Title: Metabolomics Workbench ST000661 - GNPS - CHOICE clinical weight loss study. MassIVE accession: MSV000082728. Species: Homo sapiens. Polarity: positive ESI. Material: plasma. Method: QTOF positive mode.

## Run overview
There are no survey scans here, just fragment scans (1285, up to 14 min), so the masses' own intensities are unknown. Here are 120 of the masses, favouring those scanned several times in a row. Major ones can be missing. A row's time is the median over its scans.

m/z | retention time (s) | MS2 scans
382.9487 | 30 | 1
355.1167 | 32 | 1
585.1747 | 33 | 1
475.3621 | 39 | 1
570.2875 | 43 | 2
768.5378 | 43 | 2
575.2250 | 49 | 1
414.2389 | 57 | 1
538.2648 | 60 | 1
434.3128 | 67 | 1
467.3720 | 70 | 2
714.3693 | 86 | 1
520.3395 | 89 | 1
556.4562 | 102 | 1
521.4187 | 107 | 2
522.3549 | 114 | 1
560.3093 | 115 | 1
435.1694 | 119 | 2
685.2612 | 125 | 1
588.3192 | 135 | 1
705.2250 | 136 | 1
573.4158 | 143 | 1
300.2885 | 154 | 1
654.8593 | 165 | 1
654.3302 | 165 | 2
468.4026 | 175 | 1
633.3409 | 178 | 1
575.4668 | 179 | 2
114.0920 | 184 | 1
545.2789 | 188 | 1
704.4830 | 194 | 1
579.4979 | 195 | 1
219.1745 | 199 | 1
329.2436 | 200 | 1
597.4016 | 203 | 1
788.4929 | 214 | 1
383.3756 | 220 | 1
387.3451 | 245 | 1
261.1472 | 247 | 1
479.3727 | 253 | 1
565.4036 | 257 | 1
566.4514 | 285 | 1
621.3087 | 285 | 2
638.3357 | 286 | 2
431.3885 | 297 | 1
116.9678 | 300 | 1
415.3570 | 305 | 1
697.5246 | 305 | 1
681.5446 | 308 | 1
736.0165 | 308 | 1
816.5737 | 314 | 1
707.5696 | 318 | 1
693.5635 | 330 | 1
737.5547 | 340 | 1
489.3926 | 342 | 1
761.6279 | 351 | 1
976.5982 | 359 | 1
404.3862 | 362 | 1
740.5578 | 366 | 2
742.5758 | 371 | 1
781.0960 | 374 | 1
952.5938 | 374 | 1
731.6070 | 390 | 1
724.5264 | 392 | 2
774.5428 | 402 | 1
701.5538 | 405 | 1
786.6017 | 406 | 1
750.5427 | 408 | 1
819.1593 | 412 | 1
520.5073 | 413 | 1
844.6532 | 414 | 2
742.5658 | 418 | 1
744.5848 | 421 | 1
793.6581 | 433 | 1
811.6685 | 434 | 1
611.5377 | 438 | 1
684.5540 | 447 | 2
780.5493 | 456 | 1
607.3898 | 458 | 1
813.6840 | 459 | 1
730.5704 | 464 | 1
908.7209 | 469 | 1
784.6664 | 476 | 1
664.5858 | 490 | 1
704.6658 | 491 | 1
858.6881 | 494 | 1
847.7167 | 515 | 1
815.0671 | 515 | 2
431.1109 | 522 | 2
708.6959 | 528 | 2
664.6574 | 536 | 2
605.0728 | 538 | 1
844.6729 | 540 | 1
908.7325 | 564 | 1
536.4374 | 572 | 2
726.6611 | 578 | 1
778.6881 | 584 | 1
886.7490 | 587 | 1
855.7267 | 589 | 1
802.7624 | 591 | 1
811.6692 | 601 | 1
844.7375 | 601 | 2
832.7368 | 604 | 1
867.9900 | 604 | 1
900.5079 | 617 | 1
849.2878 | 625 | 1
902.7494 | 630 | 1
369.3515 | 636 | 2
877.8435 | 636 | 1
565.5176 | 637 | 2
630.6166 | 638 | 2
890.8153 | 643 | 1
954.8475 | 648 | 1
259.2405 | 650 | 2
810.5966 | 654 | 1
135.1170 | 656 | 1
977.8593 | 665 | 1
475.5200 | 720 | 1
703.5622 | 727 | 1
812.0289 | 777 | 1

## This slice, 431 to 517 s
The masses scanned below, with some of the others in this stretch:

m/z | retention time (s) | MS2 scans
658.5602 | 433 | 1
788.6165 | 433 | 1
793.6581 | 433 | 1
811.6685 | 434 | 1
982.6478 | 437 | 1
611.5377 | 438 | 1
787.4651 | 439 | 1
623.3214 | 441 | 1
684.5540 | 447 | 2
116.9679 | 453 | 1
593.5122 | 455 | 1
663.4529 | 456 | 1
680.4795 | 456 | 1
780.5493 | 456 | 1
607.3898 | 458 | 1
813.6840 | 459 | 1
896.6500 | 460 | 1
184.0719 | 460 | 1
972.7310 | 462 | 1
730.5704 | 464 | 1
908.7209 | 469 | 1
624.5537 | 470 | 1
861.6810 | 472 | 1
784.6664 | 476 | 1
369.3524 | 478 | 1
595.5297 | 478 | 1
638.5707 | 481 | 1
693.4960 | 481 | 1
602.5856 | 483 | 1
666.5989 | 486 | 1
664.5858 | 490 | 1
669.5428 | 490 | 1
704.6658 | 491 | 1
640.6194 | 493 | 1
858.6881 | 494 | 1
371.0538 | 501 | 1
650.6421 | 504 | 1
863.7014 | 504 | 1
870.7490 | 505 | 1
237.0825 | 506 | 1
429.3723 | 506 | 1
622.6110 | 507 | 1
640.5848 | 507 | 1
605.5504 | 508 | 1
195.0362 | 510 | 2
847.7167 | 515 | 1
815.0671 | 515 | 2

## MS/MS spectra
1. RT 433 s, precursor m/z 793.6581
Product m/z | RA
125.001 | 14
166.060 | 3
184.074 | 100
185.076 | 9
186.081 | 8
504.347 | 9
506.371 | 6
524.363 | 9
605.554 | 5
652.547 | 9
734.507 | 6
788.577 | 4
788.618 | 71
Likely the lipid SM 42:3;O2 (C47H91N2O6P, [M+H-H2O]+). (p = 0.73).
Peak assignments:
184.074: C5H15NO4P+
652.547: C39H75NO4P+

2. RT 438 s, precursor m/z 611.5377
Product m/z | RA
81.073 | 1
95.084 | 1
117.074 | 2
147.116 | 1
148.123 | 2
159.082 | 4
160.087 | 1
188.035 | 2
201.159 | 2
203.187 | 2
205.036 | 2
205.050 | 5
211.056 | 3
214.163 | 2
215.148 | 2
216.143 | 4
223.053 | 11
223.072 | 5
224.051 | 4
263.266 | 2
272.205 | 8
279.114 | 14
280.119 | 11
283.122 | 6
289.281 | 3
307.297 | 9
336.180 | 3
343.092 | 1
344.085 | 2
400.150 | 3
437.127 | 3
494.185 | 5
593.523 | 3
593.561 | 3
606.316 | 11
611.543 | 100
Low-mass fragments fit 147.116 C11H15+. No confident formula. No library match.

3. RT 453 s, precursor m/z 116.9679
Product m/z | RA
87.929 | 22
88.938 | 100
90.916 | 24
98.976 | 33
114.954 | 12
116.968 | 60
Reads as inorganic or metal-containing ion. (p = 0.80)

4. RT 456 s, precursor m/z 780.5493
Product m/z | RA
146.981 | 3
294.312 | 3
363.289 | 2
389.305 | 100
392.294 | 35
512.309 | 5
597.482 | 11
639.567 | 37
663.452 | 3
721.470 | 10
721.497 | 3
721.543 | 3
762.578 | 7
Ion C44H79NO8P+, likely [M+H]+ of C44H78NO8P; structure open. (p = 0.79).
Peak assignments:
389.305: C25H41O3+

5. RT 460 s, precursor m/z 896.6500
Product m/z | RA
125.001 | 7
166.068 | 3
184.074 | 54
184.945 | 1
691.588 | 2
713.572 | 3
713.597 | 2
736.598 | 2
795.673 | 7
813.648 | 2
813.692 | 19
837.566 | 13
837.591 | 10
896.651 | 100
Tentative composition C52H92NNaO7P+. (p = 0.88) Class: Glycerophospholipids. This scan alone may not settle the call.

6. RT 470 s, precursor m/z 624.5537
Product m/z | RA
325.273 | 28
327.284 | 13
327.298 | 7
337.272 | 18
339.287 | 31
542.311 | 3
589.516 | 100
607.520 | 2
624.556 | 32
Tentative composition C38H74NO5+. This scan alone may not settle the call.

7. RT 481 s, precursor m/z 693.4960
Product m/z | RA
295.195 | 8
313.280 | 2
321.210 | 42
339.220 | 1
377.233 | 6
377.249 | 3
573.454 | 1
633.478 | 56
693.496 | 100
Losses from the precursor: C2H4O2 to 633.478. Formula candidates: C37H73O9S+ 0.08. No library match.

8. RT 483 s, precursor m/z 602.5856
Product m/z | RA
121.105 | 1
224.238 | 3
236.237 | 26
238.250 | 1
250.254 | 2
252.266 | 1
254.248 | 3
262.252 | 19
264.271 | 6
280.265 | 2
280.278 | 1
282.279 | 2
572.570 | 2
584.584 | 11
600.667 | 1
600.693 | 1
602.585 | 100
A weak lead: Cer 40:2;O2, C40H77NO3, [M+H-H2O]+. (p = 0.52).
Peak assignments:
224.238: C15H30N+
236.237: C16H30N+
250.254: C17H32N+
254.248: C16H32NO+
262.252: C18H32N+
280.265: C18H34NO+
282.279: C18H36NO+
602.585: C40H76NO2+ precursor

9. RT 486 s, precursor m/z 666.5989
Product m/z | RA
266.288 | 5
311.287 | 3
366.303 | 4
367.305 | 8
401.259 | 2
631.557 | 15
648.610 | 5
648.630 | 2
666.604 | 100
Tentative composition C41H80NO5+. This scan alone may not settle the call.

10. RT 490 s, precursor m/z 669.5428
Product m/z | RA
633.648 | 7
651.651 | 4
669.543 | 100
The ion is C41H74NaO5+. Another ion of the same compound would help confirm this.

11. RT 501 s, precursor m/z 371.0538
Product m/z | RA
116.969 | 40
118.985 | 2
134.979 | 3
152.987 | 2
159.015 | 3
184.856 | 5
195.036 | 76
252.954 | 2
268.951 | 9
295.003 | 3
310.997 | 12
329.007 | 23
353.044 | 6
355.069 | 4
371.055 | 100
Reads as metal adduct ion. (p = 0.78)

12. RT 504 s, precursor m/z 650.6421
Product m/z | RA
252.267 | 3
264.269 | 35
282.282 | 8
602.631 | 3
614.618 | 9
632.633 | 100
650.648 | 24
A weak lead: Cer 42:1;O2, C42H83NO3, [M+H]+. (p = 0.54).
Peak assignments:
264.269: C18H34N+
632.633: C42H82NO2+ loss of H2O
650.648: C42H84NO3+ precursor

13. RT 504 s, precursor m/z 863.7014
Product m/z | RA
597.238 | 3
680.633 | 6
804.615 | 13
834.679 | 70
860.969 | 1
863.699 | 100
Tentative composition C49H97N2NaO6P+. This scan alone may not settle the call.

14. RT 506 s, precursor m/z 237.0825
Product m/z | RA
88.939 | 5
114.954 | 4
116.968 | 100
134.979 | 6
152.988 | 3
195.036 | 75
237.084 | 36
Reads as inorganic or metal-containing ion. (p = 0.93)

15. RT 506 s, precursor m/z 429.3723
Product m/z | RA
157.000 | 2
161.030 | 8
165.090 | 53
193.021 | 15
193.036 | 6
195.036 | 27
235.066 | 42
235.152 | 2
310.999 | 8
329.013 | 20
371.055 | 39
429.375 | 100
The ion is C29H49O2+. This scan alone may not settle the call.

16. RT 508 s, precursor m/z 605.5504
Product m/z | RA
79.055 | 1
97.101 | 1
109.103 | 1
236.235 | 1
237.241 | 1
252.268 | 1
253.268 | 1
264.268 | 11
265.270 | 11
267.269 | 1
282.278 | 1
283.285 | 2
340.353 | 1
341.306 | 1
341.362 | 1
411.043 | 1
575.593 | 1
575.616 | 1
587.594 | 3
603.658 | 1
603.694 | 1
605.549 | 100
Tentative composition C39H73O4+. Another ion of the same compound would help confirm this.

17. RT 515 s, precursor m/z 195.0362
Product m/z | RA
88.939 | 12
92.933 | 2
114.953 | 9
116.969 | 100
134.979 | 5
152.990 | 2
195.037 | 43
Reads as inorganic or metal-containing ion. (p = 0.80)

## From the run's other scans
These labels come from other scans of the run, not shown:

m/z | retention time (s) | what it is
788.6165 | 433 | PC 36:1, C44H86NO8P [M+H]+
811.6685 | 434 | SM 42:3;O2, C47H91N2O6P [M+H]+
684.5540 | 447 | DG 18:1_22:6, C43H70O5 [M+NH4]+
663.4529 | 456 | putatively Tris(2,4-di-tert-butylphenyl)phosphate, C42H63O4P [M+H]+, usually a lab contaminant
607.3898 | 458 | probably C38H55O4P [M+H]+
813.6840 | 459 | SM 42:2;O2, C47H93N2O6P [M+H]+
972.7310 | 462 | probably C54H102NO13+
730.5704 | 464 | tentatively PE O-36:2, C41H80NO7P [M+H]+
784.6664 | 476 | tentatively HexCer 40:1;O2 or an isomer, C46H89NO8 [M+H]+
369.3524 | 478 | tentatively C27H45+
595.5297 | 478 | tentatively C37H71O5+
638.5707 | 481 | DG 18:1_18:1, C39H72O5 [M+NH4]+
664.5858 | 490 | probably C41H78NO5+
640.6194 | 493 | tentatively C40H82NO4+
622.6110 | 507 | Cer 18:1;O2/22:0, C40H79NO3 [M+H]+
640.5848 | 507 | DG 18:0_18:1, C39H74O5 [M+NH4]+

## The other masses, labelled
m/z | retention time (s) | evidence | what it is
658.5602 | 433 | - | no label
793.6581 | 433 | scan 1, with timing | probably [M+H-H2O]+ of the molecule that gives 811.6685 (SM 42:3;O2)
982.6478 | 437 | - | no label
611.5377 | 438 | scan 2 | no label
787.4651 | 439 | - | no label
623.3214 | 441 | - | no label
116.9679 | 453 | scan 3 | probably an inorganic or metal-containing ion
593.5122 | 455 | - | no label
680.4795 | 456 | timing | probably [M+NH4]+ of the molecule that gives 663.4529 (putatively Tris(2,4-di-tert-butylphenyl)phosphate), usually a lab contaminant
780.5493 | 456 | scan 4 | probably C44H78NO8P [M+H]+
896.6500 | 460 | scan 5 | tentatively C52H92NNaO7P+
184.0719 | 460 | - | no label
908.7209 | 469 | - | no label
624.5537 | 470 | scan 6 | tentatively C38H74NO5+
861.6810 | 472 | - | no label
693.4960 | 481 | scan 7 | no label
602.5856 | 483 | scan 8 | tentatively Cer 40:2;O2, C40H77NO3 [M+H-H2O]+
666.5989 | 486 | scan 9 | tentatively C41H80NO5+
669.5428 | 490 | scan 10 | probably C41H74NaO5+
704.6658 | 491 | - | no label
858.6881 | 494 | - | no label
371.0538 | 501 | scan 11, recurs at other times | probably a metal adduct ion (perhaps background, or a peak's tail)
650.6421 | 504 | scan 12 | tentatively Cer 42:1;O2, C42H83NO3 [M+H]+
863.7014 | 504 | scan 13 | tentatively C49H97N2NaO6P+
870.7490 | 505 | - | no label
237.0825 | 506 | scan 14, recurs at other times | probably an inorganic or metal-containing ion (perhaps background, or a peak's tail)
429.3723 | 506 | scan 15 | probably C29H49O2+
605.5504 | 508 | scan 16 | tentatively C39H73O4+
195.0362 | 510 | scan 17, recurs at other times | probably an inorganic or metal-containing ion (perhaps background, or a peak's tail)
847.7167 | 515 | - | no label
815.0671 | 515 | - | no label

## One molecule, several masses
- At 434 s, 2 masses probably come from one molecule, SM 42:3;O2 (C47H91N2O6P): 811.6685 [M+H]+ and 793.6581 [M+H-H2O]+.
- At 456 s, 2 masses probably come from one molecule, putatively Tris(2,4-di-tert-butylphenyl)phosphate (C42H63O4P), usually a lab contaminant: 663.4529 [M+H]+ and 680.4795 [M+NH4]+.